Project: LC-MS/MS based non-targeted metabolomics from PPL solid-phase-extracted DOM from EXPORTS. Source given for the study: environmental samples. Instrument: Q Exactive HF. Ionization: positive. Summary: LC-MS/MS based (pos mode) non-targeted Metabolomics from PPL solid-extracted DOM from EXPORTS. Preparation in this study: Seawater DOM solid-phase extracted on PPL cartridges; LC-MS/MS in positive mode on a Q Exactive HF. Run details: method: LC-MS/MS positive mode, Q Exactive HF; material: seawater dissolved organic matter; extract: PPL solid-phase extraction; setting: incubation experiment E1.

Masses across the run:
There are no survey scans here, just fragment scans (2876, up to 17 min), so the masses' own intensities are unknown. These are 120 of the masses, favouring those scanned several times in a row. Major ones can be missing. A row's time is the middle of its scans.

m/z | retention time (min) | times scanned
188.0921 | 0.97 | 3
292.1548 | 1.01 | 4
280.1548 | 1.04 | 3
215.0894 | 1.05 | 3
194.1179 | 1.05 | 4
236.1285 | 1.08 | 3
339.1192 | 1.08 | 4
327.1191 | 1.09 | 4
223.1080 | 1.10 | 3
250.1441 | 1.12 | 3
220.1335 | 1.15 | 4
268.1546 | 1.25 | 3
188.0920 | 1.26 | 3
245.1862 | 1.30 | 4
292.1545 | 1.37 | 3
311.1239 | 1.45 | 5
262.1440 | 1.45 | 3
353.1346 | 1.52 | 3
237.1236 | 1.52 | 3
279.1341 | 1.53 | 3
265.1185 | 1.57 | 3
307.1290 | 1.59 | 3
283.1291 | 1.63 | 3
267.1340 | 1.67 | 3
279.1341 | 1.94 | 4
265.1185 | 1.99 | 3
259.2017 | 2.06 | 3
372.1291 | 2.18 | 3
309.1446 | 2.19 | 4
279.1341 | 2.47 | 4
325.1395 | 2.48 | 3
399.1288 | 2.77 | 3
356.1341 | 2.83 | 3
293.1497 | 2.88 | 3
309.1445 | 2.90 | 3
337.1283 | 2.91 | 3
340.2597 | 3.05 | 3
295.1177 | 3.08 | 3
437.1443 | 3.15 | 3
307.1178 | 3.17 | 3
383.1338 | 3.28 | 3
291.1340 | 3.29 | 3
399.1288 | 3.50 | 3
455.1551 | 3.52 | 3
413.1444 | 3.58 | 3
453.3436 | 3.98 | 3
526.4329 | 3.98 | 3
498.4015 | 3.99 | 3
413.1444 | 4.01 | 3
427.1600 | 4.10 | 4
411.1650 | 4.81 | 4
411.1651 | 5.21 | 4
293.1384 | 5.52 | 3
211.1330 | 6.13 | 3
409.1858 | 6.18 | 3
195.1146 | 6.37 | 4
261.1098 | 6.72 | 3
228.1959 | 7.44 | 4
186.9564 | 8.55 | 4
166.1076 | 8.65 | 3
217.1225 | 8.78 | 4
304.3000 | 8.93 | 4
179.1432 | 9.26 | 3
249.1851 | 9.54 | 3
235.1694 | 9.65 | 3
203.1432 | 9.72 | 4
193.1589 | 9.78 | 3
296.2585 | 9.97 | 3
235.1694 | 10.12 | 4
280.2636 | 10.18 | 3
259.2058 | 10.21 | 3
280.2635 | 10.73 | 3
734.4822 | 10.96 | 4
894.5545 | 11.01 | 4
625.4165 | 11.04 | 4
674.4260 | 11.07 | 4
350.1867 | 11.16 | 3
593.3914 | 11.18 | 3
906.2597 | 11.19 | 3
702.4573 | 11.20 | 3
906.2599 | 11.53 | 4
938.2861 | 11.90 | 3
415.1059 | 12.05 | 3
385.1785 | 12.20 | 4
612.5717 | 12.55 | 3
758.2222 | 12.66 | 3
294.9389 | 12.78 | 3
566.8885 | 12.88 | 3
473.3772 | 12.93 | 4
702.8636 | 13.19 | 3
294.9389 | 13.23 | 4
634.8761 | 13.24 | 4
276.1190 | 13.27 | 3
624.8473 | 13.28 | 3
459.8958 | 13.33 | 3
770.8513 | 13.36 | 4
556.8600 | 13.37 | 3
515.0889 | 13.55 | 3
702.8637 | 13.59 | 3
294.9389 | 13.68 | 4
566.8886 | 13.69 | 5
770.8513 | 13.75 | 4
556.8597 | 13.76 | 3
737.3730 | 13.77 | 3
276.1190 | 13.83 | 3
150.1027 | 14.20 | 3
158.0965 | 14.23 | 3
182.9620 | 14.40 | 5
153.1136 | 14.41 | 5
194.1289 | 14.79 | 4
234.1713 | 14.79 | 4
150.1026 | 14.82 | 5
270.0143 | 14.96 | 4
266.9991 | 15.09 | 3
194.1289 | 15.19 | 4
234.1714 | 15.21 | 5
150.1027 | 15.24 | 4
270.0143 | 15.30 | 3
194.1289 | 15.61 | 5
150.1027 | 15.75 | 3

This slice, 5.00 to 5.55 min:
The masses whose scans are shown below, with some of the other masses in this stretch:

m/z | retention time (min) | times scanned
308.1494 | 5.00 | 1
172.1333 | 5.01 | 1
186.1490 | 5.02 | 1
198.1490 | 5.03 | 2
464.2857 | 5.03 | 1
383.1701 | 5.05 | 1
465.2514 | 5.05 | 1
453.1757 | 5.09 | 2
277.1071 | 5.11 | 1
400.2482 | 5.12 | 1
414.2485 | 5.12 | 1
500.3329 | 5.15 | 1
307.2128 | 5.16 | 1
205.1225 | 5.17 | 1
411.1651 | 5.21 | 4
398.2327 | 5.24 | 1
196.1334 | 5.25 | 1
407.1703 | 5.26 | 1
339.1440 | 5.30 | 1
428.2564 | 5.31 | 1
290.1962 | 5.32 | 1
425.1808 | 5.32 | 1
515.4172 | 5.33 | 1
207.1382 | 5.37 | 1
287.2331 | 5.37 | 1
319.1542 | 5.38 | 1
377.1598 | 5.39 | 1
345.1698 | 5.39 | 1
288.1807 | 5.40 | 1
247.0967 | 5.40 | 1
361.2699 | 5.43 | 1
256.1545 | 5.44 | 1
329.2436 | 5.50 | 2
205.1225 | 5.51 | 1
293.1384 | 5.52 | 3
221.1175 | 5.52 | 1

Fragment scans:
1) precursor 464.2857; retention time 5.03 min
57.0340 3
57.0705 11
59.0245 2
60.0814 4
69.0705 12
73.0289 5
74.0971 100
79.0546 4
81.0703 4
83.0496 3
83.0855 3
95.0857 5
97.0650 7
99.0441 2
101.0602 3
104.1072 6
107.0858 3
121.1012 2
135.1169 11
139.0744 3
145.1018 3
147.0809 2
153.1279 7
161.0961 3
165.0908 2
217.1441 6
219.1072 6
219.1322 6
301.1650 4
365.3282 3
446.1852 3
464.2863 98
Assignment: By mass alone: 153.1279 C10H17O+, 135.1169 C10H15+, 74.0971 C4H12N+, 69.0705 C5H9+, 57.0705 C4H9+. Ranked ion formulas (unconfirmed): C22H42NO9+ 0.82. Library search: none.

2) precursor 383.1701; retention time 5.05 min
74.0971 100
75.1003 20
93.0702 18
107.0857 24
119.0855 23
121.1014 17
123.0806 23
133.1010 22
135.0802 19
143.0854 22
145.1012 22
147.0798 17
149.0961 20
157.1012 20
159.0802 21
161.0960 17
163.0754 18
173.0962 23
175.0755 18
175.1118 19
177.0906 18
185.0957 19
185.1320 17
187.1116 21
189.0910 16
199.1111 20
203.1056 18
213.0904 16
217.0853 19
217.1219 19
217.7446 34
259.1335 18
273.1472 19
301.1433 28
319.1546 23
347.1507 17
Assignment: Precursor loses 2 H2O to 347.1507, CH2O2 + H2O to 319.1546. Likely formula C19H26O8 ([M+H]+, ion C19H27O8+).

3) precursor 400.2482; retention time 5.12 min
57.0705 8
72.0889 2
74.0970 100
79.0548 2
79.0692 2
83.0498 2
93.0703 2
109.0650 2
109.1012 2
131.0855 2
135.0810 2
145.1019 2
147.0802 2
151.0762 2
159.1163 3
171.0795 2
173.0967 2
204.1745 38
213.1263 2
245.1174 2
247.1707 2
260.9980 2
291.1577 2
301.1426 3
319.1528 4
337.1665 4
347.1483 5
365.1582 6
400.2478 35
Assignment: By mass alone: 74.0970 C4H12N+, 57.0705 C4H9+. No formula scored well. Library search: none.

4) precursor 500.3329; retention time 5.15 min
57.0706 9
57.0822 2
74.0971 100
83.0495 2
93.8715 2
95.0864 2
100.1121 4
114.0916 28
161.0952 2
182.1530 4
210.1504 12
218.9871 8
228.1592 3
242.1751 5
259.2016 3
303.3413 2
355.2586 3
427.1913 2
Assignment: Ion formula C25H46N3O7+; adduct and structure open. Likely class: Fatty Acyls. A better scan would help confirm this.

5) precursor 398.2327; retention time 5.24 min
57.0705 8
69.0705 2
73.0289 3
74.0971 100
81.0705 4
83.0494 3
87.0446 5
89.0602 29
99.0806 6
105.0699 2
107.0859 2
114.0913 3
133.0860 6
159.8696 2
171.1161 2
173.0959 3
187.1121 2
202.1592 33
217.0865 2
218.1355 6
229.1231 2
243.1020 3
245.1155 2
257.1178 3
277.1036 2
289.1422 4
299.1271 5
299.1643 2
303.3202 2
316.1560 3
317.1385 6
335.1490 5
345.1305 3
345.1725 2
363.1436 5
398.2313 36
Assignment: Ion formula probably C24H32NO4+.

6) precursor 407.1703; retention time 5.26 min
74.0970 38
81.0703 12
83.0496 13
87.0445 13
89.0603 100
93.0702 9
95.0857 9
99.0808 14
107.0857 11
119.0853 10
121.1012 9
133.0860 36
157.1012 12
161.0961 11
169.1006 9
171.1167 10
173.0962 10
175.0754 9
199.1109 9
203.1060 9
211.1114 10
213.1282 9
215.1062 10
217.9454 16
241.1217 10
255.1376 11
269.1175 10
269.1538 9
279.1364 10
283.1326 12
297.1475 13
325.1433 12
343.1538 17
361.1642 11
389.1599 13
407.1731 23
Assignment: Likely formula C21H26O8 ([M+H]+, ion C21H27O8+).

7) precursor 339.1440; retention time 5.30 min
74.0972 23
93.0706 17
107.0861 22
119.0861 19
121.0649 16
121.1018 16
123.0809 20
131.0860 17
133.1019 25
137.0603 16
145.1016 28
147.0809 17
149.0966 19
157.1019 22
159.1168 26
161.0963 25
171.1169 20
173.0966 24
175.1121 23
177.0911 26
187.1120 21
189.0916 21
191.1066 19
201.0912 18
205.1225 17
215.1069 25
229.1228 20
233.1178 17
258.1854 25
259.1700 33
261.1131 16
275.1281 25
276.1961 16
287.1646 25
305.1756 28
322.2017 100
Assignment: Precursor loses CH2O2 + H2O to 275.1281, C6H10O5 to 177.0911. Likely formula C17H22O7 ([M+H]+, ion C17H23O7+).

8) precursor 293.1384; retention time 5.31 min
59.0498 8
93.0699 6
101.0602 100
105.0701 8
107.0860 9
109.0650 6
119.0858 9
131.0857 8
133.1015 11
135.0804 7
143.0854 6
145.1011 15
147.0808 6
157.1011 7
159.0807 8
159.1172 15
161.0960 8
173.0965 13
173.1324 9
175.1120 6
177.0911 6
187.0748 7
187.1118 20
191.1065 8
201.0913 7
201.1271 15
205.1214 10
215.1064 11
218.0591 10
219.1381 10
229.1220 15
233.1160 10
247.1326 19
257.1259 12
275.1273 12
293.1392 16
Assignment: Ion formula C16H21O5+; adduct and structure open.

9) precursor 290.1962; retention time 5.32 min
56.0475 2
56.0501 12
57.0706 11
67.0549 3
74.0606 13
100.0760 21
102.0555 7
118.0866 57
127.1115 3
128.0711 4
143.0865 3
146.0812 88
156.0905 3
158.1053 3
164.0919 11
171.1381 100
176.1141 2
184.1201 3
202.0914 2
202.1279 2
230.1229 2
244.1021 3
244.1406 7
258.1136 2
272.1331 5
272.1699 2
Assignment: Likely formula C14H27NO5 ([M+H]+, ion C14H28NO5+). Likely class: Carboxylic acids and derivatives.

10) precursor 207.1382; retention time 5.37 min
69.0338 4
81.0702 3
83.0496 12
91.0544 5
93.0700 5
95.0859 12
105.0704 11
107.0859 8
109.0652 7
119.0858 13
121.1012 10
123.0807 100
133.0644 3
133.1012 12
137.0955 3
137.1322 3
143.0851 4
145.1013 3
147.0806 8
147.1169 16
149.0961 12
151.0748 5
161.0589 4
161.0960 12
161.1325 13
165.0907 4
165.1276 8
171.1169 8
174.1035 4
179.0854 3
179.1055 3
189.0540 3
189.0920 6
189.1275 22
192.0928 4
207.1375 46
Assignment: Ion formula C13H19O2+; adduct and structure open.
Ranked candidates for C13H18O2 [M+H]+: 4-Oxo-b-ionone, CC(=O)C=CC1=C(C)C(=O)CCC1(C)C (0.08) | 3,5,5-trimethyl-4-[(E)-3-oxobut-1-enyl]cyclohex-2-en-1-one, CC(=O)C=CC1C(C)=CC(=O)CC1(C)C (0.05) | CC1=CCC2(O1)C(C)=CC(=O)CC2(C)C (0.05) | something else (0.82)

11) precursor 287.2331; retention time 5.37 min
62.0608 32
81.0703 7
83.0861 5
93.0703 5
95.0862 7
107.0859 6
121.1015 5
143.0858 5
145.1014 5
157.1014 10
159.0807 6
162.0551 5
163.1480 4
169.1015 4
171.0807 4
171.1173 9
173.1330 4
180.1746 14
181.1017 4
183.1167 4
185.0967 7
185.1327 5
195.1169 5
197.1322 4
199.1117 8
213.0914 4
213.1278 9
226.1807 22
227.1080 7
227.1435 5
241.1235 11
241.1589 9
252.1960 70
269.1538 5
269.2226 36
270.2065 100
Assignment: Likely formula C15H30N2O3 ([M+H]+, ion C15H31N2O3+).
Ranked candidates for C15H30N2O3 [M+H]+: NC(=O)CCCCCCCCCCCC(=O)NCCO (in silico) (0.13) | something else (0.87)

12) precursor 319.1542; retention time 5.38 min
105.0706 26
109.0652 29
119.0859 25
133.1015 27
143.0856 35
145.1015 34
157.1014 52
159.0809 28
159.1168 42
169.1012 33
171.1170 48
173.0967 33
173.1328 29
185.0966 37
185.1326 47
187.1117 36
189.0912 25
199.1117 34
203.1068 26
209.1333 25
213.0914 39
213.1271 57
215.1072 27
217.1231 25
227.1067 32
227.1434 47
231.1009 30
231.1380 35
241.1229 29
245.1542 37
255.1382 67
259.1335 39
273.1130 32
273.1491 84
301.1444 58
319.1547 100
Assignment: Ion formula C18H23O5+; adduct and structure open.

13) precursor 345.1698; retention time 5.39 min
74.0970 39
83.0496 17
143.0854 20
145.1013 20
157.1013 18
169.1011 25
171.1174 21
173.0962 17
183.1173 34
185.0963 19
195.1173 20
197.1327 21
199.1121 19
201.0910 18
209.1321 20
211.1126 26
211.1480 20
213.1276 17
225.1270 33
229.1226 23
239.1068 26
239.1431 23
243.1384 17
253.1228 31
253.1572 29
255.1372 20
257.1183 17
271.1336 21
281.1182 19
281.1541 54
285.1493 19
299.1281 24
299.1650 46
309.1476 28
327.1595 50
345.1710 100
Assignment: Ion formula C20H25O5+; adduct and structure open.

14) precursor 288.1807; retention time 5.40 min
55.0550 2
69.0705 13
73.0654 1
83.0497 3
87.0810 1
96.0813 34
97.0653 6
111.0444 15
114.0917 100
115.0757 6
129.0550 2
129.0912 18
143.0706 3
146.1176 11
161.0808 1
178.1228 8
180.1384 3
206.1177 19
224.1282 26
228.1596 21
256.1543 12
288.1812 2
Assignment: Likely formula C14H25NO5 ([M+H]+, ion C14H26NO5+).
Ranked candidates for C14H25NO5 [M+H]+: COC(=O)CCCCCNC(=O)CCCCCC(=O)O (in silico) (0.10) | COC(=O)CCCCCNC(=O)CCCCC(=O)OC (in silico) (0.05) | something else (0.85)

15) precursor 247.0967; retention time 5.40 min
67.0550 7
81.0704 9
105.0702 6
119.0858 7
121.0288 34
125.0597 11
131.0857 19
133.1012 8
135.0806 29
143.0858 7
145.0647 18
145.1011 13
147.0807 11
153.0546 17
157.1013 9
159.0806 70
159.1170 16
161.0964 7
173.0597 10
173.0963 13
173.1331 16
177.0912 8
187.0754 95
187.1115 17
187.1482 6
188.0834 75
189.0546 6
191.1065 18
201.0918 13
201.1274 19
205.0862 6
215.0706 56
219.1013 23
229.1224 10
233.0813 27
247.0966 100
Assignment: Ion formula C14H15O4+; adduct and structure open. May be an in-source fragment.

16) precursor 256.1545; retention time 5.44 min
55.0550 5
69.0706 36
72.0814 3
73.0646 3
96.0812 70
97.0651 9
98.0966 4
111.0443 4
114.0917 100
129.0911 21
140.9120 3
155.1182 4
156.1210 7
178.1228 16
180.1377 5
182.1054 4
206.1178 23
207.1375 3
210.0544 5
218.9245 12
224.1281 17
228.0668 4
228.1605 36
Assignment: Ion formula C13H22NO4+; adduct and structure open.

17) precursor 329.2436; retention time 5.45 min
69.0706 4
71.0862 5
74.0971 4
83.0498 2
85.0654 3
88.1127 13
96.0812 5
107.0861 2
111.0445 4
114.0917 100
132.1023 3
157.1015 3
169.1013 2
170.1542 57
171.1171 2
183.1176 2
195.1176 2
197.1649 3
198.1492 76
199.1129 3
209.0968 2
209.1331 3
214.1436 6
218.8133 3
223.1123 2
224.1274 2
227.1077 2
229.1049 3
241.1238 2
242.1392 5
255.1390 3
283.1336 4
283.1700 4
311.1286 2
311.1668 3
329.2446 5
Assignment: Likely formula C17H32N2O4 ([M+H]+, ion C17H33N2O4+).
Ranked candidates for C17H32N2O4 [M+H]+: CCCCCNC(=O)CCCCC(=O)NCCCCCC(=O)O (in silico) (0.21) | something else (0.79)

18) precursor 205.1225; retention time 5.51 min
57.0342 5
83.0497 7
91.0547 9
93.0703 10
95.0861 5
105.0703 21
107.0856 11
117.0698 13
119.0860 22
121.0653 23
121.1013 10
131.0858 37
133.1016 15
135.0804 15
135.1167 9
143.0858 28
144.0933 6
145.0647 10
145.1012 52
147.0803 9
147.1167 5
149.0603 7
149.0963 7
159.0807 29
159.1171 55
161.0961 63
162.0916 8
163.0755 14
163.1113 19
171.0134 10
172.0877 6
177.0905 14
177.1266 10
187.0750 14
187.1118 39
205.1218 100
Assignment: Ion formula C13H17O2+; adduct and structure open.

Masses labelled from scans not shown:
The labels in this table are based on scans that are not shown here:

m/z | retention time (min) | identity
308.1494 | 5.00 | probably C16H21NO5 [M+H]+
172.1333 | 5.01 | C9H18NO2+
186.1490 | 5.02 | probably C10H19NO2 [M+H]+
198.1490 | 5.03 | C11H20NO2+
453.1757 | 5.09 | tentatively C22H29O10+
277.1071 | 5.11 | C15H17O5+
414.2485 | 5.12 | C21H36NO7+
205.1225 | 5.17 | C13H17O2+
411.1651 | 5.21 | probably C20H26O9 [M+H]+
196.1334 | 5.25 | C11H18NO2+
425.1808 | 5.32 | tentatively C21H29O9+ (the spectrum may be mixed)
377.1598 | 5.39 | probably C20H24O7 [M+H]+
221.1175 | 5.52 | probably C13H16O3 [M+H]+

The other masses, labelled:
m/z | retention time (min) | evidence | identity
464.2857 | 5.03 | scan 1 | unlabelled
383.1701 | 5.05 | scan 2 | probably C19H26O8 [M+H]+
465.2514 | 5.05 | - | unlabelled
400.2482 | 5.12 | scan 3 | unlabelled
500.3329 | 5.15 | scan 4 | probably C25H46N3O7+
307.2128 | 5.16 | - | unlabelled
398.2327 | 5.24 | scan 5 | tentatively C24H32NO4+
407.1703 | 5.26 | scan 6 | probably C21H26O8 [M+H]+
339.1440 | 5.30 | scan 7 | probably C17H22O7 [M+H]+
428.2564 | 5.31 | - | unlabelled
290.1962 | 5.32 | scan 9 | probably C14H27NO5 [M+H]+
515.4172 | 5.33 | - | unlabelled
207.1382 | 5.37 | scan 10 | C13H19O2+
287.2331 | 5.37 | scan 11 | probably C15H30N2O3 [M+H]+
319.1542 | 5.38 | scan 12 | C18H23O5+
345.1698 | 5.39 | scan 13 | C20H25O5+
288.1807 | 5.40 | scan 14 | probably C14H25NO5 [M+H]+
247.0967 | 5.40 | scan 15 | C14H15O4+
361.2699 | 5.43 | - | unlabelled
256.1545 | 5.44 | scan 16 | C13H22NO4+
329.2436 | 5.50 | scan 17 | probably C17H32N2O4 [M+H]+
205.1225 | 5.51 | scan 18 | C13H17O2+
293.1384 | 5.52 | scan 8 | C16H21O5+